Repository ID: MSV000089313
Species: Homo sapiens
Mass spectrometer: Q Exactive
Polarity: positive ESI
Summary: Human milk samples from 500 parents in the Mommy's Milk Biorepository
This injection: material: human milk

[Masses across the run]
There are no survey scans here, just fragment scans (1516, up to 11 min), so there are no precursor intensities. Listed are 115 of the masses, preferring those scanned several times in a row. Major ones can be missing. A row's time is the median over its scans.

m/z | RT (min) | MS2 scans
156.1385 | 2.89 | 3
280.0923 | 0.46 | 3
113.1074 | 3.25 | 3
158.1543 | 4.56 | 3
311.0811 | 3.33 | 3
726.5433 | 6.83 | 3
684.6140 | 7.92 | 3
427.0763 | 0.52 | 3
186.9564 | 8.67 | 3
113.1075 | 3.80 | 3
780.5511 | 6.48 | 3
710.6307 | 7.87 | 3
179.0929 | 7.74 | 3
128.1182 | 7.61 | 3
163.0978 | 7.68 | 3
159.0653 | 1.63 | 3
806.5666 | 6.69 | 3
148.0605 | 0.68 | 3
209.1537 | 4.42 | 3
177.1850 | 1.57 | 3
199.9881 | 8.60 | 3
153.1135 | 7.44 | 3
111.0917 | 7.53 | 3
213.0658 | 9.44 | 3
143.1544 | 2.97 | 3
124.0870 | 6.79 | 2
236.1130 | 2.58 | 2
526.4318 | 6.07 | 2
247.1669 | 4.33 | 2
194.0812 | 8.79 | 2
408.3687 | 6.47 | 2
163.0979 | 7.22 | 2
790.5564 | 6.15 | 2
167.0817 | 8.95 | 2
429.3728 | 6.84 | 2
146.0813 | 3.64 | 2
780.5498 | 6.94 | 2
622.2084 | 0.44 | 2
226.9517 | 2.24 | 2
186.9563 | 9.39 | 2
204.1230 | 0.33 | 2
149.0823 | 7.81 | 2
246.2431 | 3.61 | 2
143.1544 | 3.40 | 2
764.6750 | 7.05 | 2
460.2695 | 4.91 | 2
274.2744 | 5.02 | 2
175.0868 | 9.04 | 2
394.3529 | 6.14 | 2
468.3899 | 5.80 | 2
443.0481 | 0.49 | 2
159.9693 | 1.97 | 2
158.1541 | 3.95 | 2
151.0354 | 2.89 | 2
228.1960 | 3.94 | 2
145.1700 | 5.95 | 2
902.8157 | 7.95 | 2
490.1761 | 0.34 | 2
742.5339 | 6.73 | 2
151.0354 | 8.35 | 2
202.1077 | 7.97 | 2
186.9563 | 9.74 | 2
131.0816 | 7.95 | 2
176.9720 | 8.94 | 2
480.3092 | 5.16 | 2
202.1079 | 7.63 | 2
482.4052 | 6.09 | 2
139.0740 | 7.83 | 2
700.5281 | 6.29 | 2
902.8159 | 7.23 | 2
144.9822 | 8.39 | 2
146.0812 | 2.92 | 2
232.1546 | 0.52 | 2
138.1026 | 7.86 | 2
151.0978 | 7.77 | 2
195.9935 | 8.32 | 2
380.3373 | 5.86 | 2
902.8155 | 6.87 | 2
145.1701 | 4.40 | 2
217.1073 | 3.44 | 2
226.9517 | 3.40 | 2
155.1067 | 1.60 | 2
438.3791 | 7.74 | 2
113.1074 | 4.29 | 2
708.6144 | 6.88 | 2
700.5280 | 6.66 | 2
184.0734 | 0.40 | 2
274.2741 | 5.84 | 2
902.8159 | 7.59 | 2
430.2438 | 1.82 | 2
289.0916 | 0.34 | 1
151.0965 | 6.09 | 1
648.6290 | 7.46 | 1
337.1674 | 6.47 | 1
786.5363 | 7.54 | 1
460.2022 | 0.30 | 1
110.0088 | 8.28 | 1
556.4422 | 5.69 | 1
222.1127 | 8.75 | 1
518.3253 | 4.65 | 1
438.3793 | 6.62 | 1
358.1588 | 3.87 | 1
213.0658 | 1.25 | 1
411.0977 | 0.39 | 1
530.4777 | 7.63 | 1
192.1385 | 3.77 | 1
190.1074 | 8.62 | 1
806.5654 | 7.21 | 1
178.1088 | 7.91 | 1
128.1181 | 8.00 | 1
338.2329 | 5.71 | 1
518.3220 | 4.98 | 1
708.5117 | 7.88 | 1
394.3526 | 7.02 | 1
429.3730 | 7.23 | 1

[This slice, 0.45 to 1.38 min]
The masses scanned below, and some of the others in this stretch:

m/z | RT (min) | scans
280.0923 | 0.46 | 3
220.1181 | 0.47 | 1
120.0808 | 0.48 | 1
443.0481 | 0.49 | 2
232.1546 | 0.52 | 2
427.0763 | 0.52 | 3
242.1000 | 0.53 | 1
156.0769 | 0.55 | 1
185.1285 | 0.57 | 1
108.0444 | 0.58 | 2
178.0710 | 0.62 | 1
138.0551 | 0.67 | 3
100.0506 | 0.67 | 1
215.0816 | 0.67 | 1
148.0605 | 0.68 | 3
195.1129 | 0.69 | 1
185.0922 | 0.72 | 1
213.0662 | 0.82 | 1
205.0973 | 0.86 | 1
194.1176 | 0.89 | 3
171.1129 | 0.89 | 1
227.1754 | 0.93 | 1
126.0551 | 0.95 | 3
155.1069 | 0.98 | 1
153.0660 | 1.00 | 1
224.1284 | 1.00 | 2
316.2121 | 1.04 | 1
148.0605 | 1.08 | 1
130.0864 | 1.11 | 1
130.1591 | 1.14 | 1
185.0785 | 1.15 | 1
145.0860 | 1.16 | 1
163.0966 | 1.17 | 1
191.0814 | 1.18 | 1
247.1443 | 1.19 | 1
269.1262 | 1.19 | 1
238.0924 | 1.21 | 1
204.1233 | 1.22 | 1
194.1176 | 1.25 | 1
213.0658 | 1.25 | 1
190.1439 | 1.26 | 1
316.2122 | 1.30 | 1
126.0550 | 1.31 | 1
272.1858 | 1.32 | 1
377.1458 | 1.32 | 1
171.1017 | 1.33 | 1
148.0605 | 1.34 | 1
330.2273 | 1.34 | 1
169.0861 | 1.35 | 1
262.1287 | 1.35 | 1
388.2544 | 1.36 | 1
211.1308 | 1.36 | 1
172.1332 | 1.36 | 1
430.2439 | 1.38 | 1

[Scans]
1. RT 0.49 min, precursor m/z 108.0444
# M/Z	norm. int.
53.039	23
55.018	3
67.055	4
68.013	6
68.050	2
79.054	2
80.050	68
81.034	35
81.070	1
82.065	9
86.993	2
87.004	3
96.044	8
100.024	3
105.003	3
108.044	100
Ion formula C6H6NO+; adduct and structure open.
Candidates, with the chance of each: 3-amino-4-hydroxycyclohexa-2,5-dien-1-one, NC1=CC(=O)C=CC1O as [M+H-H2O]+ 0.18; Pyridine-3-carbaldehyde, O=Cc1cccnc1 as [M+H]+ 0.05; other 0.77
Peaks: 53.039: C4H5+ loss of C2HNO; 55.018: C3H3O+ loss of C3H3N; 68.013: C3H2NO+ loss of C3H4; 80.050: C5H6N+ loss of CO; 81.034: C5H5O+ loss of HCN; 108.044: C6H6NO+ precursor

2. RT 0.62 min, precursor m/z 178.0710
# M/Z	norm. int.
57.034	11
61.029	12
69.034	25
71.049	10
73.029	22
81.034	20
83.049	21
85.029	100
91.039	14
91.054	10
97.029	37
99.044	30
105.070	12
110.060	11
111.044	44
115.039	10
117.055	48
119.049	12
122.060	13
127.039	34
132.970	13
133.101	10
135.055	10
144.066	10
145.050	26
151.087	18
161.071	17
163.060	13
Ion formula C6H12NO5+; adduct and structure open.
Candidates for C6H13NO6 [M+H-H2O]+, with the chance of each: 2-aminooxy-6-(hydroxymethyl)oxane-3,4,5-triol, NOC1OC(CO)C(O)C(O)C1O 0.27; 4-aminooxy-6-(hydroxymethyl)oxane-2,3,5-triol, NOC1C(O)C(O)OC(CO)C1O 0.05; 6-(aminooxymethyl)oxane-2,3,4,5-tetrol, NOCC1OC(O)C(O)C(O)C1O 0.04; other 0.64
Peaks: 57.034: C3H5O+; 61.029: C2H5O2+; 69.034: C4H5O+; 71.049: C4H7O+; 73.029: C3H5O2+; 81.034: C5H5O+; 83.049: C5H7O+ loss of CH5NO4; 85.029: C4H5O2+ loss of C2H7NO3; 91.039: C3H7O3+ loss of C3H5NO2; 97.029: C5H5O2+; 99.044: C5H7O2+ loss of CH5NO3; 115.039: C5H7O3+ loss of CH5NO2; 117.055: C5H9O3+ loss of CH3NO2

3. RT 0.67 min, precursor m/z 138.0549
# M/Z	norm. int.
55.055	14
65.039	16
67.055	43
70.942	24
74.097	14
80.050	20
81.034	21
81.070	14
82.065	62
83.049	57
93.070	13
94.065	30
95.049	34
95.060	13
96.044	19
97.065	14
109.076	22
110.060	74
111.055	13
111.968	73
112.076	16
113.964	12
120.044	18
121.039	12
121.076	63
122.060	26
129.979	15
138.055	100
Ion formula C7H8NO2+; adduct and structure open.
Peaks: 55.055: C4H7+ loss of C3HNO2; 65.039: C5H5+ loss of C2H3NO2; 67.055: C5H7+ loss of C2HNO2; 80.050: C5H6N+ loss of C2H2O2; 81.034: C5H5O+ loss of C2H3NO; 82.065: C5H8N+ loss of C2O2; 83.049: C5H7O+ loss of C2HNO; 94.065: C6H8N+ loss of CO2; 95.049: C6H7O+ loss of HNCO; 96.044: C5H6NO+ loss of C2H2O; 110.060: C6H8NO+ loss of CO; 120.044: C7H6NO+ loss of H2O; 138.055: C7H8NO2+ precursor

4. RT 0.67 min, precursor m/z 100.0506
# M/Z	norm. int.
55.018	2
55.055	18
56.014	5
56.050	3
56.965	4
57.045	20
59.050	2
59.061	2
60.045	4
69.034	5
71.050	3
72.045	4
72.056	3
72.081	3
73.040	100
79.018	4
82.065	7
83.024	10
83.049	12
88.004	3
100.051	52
Likely formula C3H5N3O ([M+H]+, ion C3H6N3O+).
Candidates for C3H5N3O [M+H]+, with the chance of each: cyanomethylurea, N#CCNC(N)=O 0.13; 5-amino-1H-imidazol-4-ol, Nc1[nH]cnc1O 0.07; N=C1OC(=N)C1N (in silico) 0.06; 4-amino-1,3-dihydroimidazol-2-one, Nc1c[nH]c(=O)[nH]1 0.05; 2,5-dihydro-1H-1,3,5-triazin-6-one, O=C1NC=NCN1 0.05; other 0.64
Peaks: 56.014: C2H2NO+ loss of CH4N2; 57.045: C2H5N2+ loss of HNCO; 73.040: C2H5N2O+ loss of HCN; 83.024: C3H3N2O+ loss of NH3; 100.051: C3H6N3O+ precursor

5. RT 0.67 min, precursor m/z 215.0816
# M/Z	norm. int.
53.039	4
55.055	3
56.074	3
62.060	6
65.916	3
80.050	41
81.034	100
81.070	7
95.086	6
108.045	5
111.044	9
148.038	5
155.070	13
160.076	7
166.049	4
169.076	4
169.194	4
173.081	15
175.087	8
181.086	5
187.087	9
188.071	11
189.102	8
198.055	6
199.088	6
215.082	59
Ion formula C12H11N2O2+; adduct and structure open.
Peaks: 80.050: C5H6N+; 81.034: C5H5O+; 108.045: C6H6NO+; 111.044: C6H7O2+; 160.076: C10H10NO+ loss of C2HNO; 187.087: C11H11N2O+ loss of CO; 188.071: C11H10NO2+ loss of HCN; 198.055: C12H8NO2+ loss of NH3; 215.082: C12H11N2O2+ precursor

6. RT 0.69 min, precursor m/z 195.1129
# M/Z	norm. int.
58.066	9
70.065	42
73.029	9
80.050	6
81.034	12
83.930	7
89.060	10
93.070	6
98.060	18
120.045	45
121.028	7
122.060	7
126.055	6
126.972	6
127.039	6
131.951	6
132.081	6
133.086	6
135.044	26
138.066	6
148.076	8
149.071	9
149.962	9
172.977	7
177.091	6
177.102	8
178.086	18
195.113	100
Ion formula C10H15N2O2+; adduct and structure open.
Peaks: 58.066: C3H8N+; 70.065: C4H8N+; 73.029: C3H5O2+; 80.050: C5H6N+; 81.034: C5H5O+; 93.070: C7H9+; 98.060: C5H8NO+ loss of C5H7NO; 120.045: C7H6NO+ loss of C3H9NO; 121.028: C7H5O2+ loss of C3H10N2; 122.060: C7H8NO+ loss of C3H7NO; 126.055: C6H8NO2+ loss of C4H7N; 132.081: C9H10N+ loss of CH5NO2; 135.044: C8H7O2+ loss of C2H8N2; 148.076: C9H10NO+ loss of CH5NO; 149.071: C8H9N2O+ loss of C2H6O; 177.102: C10H13N2O+ loss of H2O; 178.086: C10H12NO2+ loss of NH3; 195.113: C10H15N2O2+ precursor

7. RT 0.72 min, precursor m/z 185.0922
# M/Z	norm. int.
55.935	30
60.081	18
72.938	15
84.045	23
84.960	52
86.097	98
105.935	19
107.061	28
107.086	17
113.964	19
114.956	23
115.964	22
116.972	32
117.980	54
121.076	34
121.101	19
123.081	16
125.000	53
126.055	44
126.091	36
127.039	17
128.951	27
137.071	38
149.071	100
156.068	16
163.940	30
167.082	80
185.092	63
Ion formula C8H13N2O3+; adduct and structure open.
Candidates for C8H12N2O3 [M+H]+, with the chance of each: 4-pyrazin-2-ylbutane-1,2,3-triol, OCC(O)C(O)Cc1cnccn1 0.11; 3-[3-(hydroxymethyl)pyrazin-2-yl]propane-1,2-diol, OCc1nccnc1CC(O)CO 0.04; other 0.85
Peaks: 60.081: C3H10N+; 84.045: C4H6NO+; 86.097: C5H12N+ loss of C3HNO3; 107.061: C6H7N2+ loss of C2H6O3; 121.076: C7H9N2+ loss of CH2O2 + H2O; 126.055: C6H8NO2+ loss of C2H5NO; 126.091: C7H12NO+ loss of CHNO2; 127.039: C6H7O3+ loss of C2H6N2; 137.071: C7H9N2O+ loss of CH4O2; 149.071: C8H9N2O+ loss of 2 H2O; 167.082: C8H11N2O2+ loss of H2O; 185.092: C8H13N2O3+ precursor

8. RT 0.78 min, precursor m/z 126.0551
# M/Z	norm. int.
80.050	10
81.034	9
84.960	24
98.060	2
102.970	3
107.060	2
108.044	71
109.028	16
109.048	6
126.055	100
Likely formula C6H7NO2 ([M+H]+, ion C6H8NO2+).
Candidates for C6H7NO2 [M+H]+, with the chance of each: 4-aminobenzene-1,3-diol, Nc1ccc(O)cc1O 0.06; 4-Aminocatechol, Nc1ccc(O)c(O)c1 0.06; 3-aminobenzene-1,2-diol, Nc1cccc(O)c1O 0.06; 2-aminobenzene-1,3-diol, Nc1c(O)cccc1O 0.05; aminohydroquinone, Nc1cc(O)ccc1O 0.04; other 0.73
Peaks: 80.050: C5H6N+ loss of CH2O2; 81.034: C5H5O+ loss of CH3NO; 108.044: C6H6NO+ loss of H2O; 109.028: C6H5O2+ loss of NH3; 126.055: C6H8NO2+ precursor

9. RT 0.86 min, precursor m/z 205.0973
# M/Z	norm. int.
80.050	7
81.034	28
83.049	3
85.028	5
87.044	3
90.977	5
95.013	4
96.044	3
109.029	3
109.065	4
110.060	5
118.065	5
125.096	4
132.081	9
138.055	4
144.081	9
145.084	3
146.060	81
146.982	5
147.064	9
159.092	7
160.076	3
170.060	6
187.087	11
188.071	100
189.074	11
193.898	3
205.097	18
C11H12N2O2, [M+H]+: Tryptophan or an isomer (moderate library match). NC(Cc1c[nH]c2ccccc12)C(=O)O The spectrum does not separate it from O=C(O)CNCc1c[nH]c2ccccc12.
Peaks: 118.065: C8H8N+ loss of C3H5NO2; 132.081: C9H10N+ loss of C2H3NO2; 144.081: C10H10N+ loss of CH3NO2; 146.060: C9H8NO+ loss of C2H5NO; 159.092: C10H11N2+ loss of CH2O2; 160.076: C10H10NO+ loss of CH3NO; 170.060: C11H8NO+ loss of H2O + NH3; 188.071: C11H10NO2+ loss of NH3; 205.097: C11H13N2O2+ precursor

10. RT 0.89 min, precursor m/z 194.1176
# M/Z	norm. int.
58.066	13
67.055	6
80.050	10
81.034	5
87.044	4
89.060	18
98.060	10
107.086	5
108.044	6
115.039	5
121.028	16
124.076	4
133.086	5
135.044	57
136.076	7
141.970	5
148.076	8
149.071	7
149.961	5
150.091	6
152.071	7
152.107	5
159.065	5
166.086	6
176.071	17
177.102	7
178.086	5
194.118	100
Ion formula C11H16NO2+; adduct and structure open.
Candidates, with the chance of each: (3-carboxyphenyl)methyl-trimethylazanium, C[N+](C)(C)Cc1cccc(C(=O)O)c1 as [M]+ 0.21; (4-carboxyphenyl)methyl-trimethylazanium, C[N+](C)(C)Cc1ccc(C(=O)O)cc1 as [M]+ 0.15; 1,3-Benzodioxolylbutanamine, CCC(N)Cc1ccc2c(c1)OCO2 as [M+H]+ 0.08; C[N+](C)(C)Cc1ccc2c(c1)OCO2 as [M]+ (in silico) 0.03; other 0.53
Peaks: 58.066: C3H8N+; 67.055: C5H7+; 80.050: C5H6N+; 81.034: C5H5O+; 87.044: C4H7O2+; 98.060: C5H8NO+ loss of C6H8O; 107.086: C8H11+ loss of C3H5NO2; 108.044: C6H6NO+ loss of C5H10O; 121.028: C7H5O2+ loss of C4H11N; 124.076: C7H10NO+ loss of C4H6O; 135.044: C8H7O2+ loss of C3H9N; 136.076: C8H10NO+ loss of C3H6O; 148.076: C9H10NO+ loss of C2H6O; 150.091: C9H12NO+ loss of C2H4O; 152.071: C8H10NO2+ loss of C3H6; 152.107: C9H14NO+ loss of C2H2O; 166.086: C9H12NO2+ loss of C2H4; 178.086: C10H12NO2+ loss of CH4; 194.118: C11H16NO2+ precursor

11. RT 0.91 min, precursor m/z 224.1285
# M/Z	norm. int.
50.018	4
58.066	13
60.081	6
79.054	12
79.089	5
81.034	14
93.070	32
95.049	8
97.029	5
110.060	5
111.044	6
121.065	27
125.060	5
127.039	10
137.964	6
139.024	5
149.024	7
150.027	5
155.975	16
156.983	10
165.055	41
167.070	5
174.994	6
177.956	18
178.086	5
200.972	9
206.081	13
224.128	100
Ion formula C12H18NO3+; adduct and structure open.
Peaks: 58.066: C3H8N+; 60.081: C3H10N+; 79.054: C6H7+; 81.034: C5H5O+; 93.070: C7H9+; 95.049: C6H7O+; 97.029: C5H5O2+; 110.060: C6H8NO+; 111.044: C6H7O2+; 121.065: C8H9O+; 125.060: C7H9O2+ loss of C5H9NO; 127.039: C6H7O3+ loss of C6H11N; 165.055: C9H9O3+ loss of C3H9N; 167.070: C9H11O3+ loss of C3H7N; 178.086: C10H12NO2+ loss of C2H6O; 224.128: C12H18NO3+ precursor

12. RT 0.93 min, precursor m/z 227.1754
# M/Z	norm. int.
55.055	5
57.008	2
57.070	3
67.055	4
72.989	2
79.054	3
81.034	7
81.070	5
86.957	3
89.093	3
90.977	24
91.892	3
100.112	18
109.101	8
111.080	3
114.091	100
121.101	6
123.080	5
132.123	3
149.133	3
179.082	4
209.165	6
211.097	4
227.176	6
Ion formula C12H23N2O2+; adduct and structure open.
Peaks: 55.055: C4H7+; 67.055: C5H7+; 81.034: C5H5O+; 81.070: C6H9+; 100.112: C6H14N+; 109.101: C8H13+; 114.091: C6H12NO+; 121.101: C9H13+; 123.080: C8H11O+; 209.165: C12H21N2O+ loss of H2O; 227.176: C12H23N2O2+ precursor

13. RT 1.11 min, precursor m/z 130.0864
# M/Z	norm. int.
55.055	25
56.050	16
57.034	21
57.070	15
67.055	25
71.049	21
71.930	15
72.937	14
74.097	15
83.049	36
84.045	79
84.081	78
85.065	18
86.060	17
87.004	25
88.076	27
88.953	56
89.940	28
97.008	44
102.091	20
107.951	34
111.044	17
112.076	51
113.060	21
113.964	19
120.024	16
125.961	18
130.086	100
Ion formula C6H12NO2+; adduct and structure open.
Candidates, with the chance of each: Afegostat, OCC1CNCC(O)C1O as [M+H-H2O]+ 0.26; Nipecotic acid, O=C(O)C1CCCNC1 as [M+H]+ 0.19; 2-aminocyclopentanecarboxylic acid, NC1CCCC1C(=O)O as [M+H]+ 0.05; other 0.50
Peaks: 55.055: C4H7+ loss of C2H5NO2; 56.050: C3H6N+ loss of C3H6O2; 57.034: C3H5O+ loss of C3H7NO; 57.070: C4H9+ loss of C2H3NO2; 67.055: C5H7+ loss of CH5NO2; 71.049: C4H7O+ loss of C2H5NO; 74.097: C4H12N+ loss of C2O2; 83.049: C5H7O+ loss of CH5NO; 84.045: C4H6NO+ loss of C2H6O; 84.081: C5H10N+ loss of CH2O2; 85.065: C5H9O+ loss of CH3NO; 86.060: C4H8NO+ loss of C2H4O; 88.076: C4H10NO+ loss of C2H2O; 102.091: C5H12NO+ loss of CO; 112.076: C6H10NO+ loss of H2O; 113.060: C6H9O2+ loss of NH3; 130.086: C6H12NO2+ precursor

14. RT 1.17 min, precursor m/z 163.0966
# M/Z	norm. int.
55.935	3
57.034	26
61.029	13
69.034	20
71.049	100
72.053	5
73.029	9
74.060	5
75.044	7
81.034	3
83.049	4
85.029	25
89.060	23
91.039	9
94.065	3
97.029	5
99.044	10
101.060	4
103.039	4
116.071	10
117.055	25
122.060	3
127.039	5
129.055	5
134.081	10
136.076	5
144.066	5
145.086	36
Likely formula C7H14O4 ([M+H]+, ion C7H15O4+).
Candidates for C7H14O4 [M+H]+, with the chance of each: 1-butyrylglycerol, CCCC(=O)OCC(O)CO 0.35; other 0.65
Peaks: 57.034: C3H5O+; 61.029: C2H5O2+; 69.034: C4H5O+; 71.049: C4H7O+ loss of C3H8O3; 73.029: C3H5O2+ loss of C4H10O2; 75.044: C3H7O2+ loss of C4H8O2; 83.049: C5H7O+; 85.029: C4H5O2+; 89.060: C4H9O2+ loss of C3H6O2; 91.039: C3H7O3+ loss of C4H8O; 97.029: C5H5O2+; 99.044: C5H7O2+; 117.055: C5H9O3+ loss of C2H6O; 129.055: C6H9O3+; 145.086: C7H13O3+ loss of H2O

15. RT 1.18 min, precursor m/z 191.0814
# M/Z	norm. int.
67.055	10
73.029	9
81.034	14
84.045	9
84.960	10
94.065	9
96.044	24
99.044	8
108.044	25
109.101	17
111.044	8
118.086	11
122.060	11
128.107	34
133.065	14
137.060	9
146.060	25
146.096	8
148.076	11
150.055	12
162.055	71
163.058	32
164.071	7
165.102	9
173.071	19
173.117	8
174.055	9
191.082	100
Ion formula C10H11N2O2+; adduct and structure open.
Peaks: 67.055: C5H7+; 73.029: C3H5O2+; 81.034: C5H5O+; 84.045: C4H6NO+; 94.065: C6H8N+ loss of C4H3NO2; 96.044: C5H6NO+ loss of C5H5NO; 99.044: C5H7O2+ loss of C5H4N2; 108.044: C6H6NO+ loss of C4H5NO; 111.044: C6H7O2+ loss of C4H4N2; 122.060: C7H8NO+ loss of C3H3NO; 133.065: C9H9O+ loss of CH2N2O; 137.060: C8H9O2+ loss of C2H2N2; 146.060: C9H8NO+ loss of CH3NO; 148.076: C9H10NO+ loss of HNCO; 150.055: C8H8NO2+ loss of C2H3N; 162.055: C9H8NO2+ loss of CH3N; 164.071: C9H10NO2+ loss of HCN; 173.071: C10H9N2O+ loss of H2O; 174.055: C10H8NO2+ loss of NH3; 191.082: C10H11N2O2+ precursor

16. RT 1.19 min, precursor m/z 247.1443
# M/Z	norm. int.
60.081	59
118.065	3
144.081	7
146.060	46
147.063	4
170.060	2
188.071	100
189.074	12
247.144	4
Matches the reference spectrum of Hypaphorine. Formula C14H18N2O2, ion [M+H]+, structure C(=O)([O-])C(Cc1c[nH]c2ccccc12)[N+](C)(C)C.
Peaks: 60.081: C3H10N+ protonated trimethylamine; 118.065: C8H8N+; 144.081: C10H10N+; 146.060: C9H8NO+; 170.060: C11H8NO+; 188.071: C11H10NO2+ loss of C3H9N; 247.144: C14H19N2O2+ precursor

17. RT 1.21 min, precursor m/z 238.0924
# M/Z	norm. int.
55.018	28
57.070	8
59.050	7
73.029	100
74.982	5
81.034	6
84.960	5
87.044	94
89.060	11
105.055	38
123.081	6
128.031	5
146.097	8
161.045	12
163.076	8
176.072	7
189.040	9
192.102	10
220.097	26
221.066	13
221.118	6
Likely formula C8H12O7 ([M+NH4]+, ion C8H16NO7+).
Peaks: 55.018: C3H3O+; 57.070: C4H9+; 59.050: C3H7O+; 73.029: C3H5O2+; 81.034: C5H5O+; 87.044: C4H7O2+; 89.060: C4H9O2+; 105.055: C4H9O3+; 161.045: C6H9O5+ loss of C2H7NO2; 189.040: C7H9O6+; 221.066: C8H13O7+ loss of NH3

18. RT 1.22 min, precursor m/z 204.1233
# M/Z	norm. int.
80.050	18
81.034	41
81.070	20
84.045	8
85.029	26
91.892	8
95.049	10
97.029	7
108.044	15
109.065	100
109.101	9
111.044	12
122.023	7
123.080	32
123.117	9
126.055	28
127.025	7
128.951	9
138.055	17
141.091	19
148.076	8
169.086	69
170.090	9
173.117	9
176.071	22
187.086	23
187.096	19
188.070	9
Ion formula C9H18NO4+; adduct and structure open.
Peaks: 81.034: C5H5O+; 81.070: C6H9+; 85.029: C4H5O2+; 95.049: C6H7O+; 97.029: C5H5O2+; 109.065: C7H9O+; 109.101: C8H13+ loss of CH5NO4; 111.044: C6H7O2+; 123.080: C8H11O+; 141.091: C8H13O2+ loss of CH5NO2; 169.086: C9H13O3+ loss of H2O + NH3; 187.096: C9H15O4+ loss of NH3

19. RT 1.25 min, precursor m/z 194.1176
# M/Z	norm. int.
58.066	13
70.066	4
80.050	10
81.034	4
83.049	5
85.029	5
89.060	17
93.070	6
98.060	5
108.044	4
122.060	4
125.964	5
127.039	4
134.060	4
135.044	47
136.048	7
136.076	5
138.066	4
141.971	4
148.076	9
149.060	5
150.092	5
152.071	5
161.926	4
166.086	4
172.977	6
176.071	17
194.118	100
Ion formula C11H16NO2+; adduct and structure open.
Candidates, with the chance of each: (3-carboxyphenyl)methyl-trimethylazanium, C[N+](C)(C)Cc1cccc(C(=O)O)c1 as [M]+ 0.21; (4-carboxyphenyl)methyl-trimethylazanium, C[N+](C)(C)Cc1ccc(C(=O)O)cc1 as [M]+ 0.15; 1,3-Benzodioxolylbutanamine, CCC(N)Cc1ccc2c(c1)OCO2 as [M+H]+ 0.08; C[N+](C)(C)Cc1ccc2c(c1)OCO2 as [M]+ (in silico) 0.03; other 0.53
Peaks: 58.066: C3H8N+; 70.066: C4H8N+; 80.050: C5H6N+; 81.034: C5H5O+; 83.049: C5H7O+; 85.029: C4H5O2+; 93.070: C7H9+; 98.060: C5H8NO+ loss of C6H8O; 108.044: C6H6NO+ loss of C5H10O; 122.060: C7H8NO+ loss of C4H8O; 134.060: C8H8NO+ loss of C3H8O; 135.044: C8H7O2+ loss of C3H9N; 136.076: C8H10NO+ loss of C3H6O; 148.076: C9H10NO+ loss of C2H6O; 149.060: C9H9O2+ loss of C2H7N; 150.092: C9H12NO+ loss of C2H4O; 152.071: C8H10NO2+ loss of C3H6; 166.086: C9H12NO2+ loss of C2H4; 194.118: C11H16NO2+ precursor

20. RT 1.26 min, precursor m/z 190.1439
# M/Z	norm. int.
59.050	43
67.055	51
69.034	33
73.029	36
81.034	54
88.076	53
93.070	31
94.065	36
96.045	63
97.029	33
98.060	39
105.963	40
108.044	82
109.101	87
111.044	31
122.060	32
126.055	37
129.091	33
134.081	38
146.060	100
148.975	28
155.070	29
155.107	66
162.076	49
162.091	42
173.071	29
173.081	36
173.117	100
Ion formula C9H20NO3+; adduct and structure open.
Peaks: 59.050: C3H7O+; 67.055: C5H7+; 69.034: C4H5O+; 73.029: C3H5O2+; 81.034: C5H5O+; 93.070: C7H9+; 97.029: C5H5O2+; 109.101: C8H13+; 129.091: C7H13O2+ loss of C2H7NO; 155.107: C9H15O2+ loss of H2O + NH3; 173.117: C9H17O3+ loss of NH3

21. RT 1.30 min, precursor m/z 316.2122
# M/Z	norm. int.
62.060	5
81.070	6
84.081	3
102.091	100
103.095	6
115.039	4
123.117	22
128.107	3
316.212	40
Likely formula C16H29NO5 ([M+H]+, ion C16H30NO5+). Class: Fatty Acyls.
Candidates for C16H29NO5 [M+H]+, with the chance of each: COC(=O)CCC(=O)OCCN1C(C)(C)CC(O)CC1(C)C 0.11; CC1(C)CC(OC(=O)CCCC(=O)O)CC(C)(C)N1CCO (in silico) 0.03; COC(=O)CCC(=O)OC1CC(C)(C)N(CCO)C(C)(C)C1 (in silico) 0.03; other 0.83
Peaks: 62.060: C2H8NO+; 81.070: C6H9+; 102.091: C5H12NO+; 115.039: C5H7O3+; 123.117: C9H15+; 316.212: C16H30NO5+ precursor

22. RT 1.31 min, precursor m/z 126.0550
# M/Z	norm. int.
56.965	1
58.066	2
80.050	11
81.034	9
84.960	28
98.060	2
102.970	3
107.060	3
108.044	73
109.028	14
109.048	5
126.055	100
Likely formula C6H7NO2 ([M+H]+, ion C6H8NO2+).
Candidates for C6H7NO2 [M+H]+, with the chance of each: 4-aminobenzene-1,3-diol, Nc1ccc(O)cc1O 0.11; 4-Aminocatechol, Nc1ccc(O)c(O)c1 0.11; 3-aminobenzene-1,2-diol, Nc1cccc(O)c1O 0.07; 2-aminobenzene-1,3-diol, Nc1c(O)cccc1O 0.05; aminohydroquinone, Nc1cc(O)ccc1O 0.04; other 0.62
Peaks: 80.050: C5H6N+ loss of CH2O2; 81.034: C5H5O+ loss of CH3NO; 108.044: C6H6NO+ loss of H2O; 109.028: C6H5O2+ loss of NH3; 126.055: C6H8NO2+ precursor

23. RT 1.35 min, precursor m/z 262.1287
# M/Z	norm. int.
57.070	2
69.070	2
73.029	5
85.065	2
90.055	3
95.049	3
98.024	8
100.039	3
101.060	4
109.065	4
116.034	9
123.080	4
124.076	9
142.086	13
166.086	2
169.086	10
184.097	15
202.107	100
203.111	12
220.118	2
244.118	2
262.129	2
Likely formula C11H19NO6 ([M+H]+, ion C11H20NO6+). Class: Carboxylic acids and derivatives.
Candidates for C11H19NO6 [M+H]+, with the chance of each: CC(=O)OCC(C)(C)C(O)C(=O)NCCC(=O)O (in silico) 0.12; CC(=O)OC(=O)CCNC(=O)C(O)C(C)(C)CO 0.05; other 0.83
Peaks: 73.029: C3H5O2+; 98.024: C4H4NO2+; 101.060: C5H9O2+; 109.065: C7H9O+; 116.034: C4H6NO3+; 124.076: C7H10NO+; 142.086: C7H12NO2+; 169.086: C9H13O3+ loss of C2H7NO3; 184.097: C9H14NO3+ loss of C2H6O3; 202.107: C9H16NO4+ loss of C2H4O2; 262.129: C11H20NO6+ precursor

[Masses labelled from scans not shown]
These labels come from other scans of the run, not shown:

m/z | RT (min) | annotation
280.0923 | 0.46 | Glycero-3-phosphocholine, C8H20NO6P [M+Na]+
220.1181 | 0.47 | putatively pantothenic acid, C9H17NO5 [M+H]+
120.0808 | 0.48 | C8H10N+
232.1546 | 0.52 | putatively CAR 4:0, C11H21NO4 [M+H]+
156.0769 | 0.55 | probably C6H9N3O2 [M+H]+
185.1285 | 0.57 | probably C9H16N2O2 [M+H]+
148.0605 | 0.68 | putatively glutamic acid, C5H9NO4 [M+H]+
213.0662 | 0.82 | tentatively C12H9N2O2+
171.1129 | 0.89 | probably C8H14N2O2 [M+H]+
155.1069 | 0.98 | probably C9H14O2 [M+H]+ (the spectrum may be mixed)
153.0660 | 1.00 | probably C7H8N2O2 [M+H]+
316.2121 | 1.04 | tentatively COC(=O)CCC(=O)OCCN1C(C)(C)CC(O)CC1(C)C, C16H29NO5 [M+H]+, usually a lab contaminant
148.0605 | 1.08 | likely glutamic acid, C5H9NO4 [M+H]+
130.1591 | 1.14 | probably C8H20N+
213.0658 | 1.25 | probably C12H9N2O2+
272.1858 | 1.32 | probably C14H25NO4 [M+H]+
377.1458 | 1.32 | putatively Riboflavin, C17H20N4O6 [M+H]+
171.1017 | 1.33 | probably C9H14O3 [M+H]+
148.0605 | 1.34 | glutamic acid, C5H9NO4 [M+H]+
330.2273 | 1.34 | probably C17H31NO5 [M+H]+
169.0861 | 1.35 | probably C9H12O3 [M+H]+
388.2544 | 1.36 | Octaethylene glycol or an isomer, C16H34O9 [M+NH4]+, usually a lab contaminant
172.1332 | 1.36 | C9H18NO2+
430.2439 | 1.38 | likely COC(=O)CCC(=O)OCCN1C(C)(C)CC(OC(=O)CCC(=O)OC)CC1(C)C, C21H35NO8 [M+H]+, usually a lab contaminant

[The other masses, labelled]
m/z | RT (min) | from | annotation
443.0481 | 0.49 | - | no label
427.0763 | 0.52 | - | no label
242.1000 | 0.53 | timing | probably [M+Na]+ of the molecule that gives 220.1181 (putatively pantothenic acid)
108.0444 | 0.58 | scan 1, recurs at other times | C6H6NO+ (perhaps background, or a peak's tail)
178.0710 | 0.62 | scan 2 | C6H12NO5+
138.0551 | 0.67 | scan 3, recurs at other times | C7H8NO2+ (perhaps background, or a peak's tail)
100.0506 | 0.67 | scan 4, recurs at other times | probably C3H5N3O [M+H]+ (perhaps background, or a peak's tail)
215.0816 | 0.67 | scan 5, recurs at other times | C12H11N2O2+ (perhaps background, or a peak's tail)
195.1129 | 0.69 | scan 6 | C10H15N2O2+
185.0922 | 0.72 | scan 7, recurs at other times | C8H13N2O3+ (perhaps background, or a peak's tail)
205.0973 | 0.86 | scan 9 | tentatively Tryptophan or an isomer, C11H12N2O2 [M+H]+
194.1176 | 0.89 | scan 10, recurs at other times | C11H16NO2+ (perhaps background, or a peak's tail)
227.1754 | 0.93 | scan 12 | C12H23N2O2+
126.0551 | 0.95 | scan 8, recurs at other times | probably C6H7NO2 [M+H]+ (perhaps background, or a peak's tail)
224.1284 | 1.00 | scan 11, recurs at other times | C12H18NO3+ (perhaps background, or a peak's tail)
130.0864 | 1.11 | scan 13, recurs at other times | C6H12NO2+ (perhaps background, or a peak's tail)
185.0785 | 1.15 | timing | probably [M+Na]+ of the molecule that gives 163.0966 (C7H14O4)
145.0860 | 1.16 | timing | probably [M+H-H2O]+ of the molecule that gives 163.0966 (C7H14O4)
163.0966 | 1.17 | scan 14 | probably C7H14O4 [M+H]+
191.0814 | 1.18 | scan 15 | C10H11N2O2+
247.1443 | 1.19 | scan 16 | putatively Hypaphorine, C14H18N2O2 [M+H]+
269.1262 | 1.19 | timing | probably [M+Na]+ of the molecule that gives 247.1443 (putatively Hypaphorine)
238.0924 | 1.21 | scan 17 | probably C8H12O7 [M+NH4]+
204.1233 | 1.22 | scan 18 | C9H18NO4+
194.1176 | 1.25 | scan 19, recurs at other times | C11H16NO2+ (perhaps background, or a peak's tail)
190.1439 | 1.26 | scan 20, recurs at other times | C9H20NO3+ (perhaps background, or a peak's tail)
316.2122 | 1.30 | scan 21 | probably C16H29NO5 [M+H]+
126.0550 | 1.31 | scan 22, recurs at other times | probably C6H7NO2 [M+H]+ (perhaps background, or a peak's tail)
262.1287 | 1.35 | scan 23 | probably C11H19NO6 [M+H]+
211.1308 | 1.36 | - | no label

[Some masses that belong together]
- At 0.47 min, 2 masses probably come from one molecule, putatively pantothenic acid (C9H17NO5): 220.1181 [M+H]+ and 242.1000 [M+Na]+.
- At 1.17 min, 3 masses probably come from one molecule, C7H14O4: 163.0966 [M+H]+, 185.0785 [M+Na]+ and 145.0860 [M+H-H2O]+.
- At 1.19 min, 2 masses probably come from one molecule, putatively Hypaphorine (C14H18N2O2): 247.1443 [M+H]+ and 269.1262 [M+Na]+.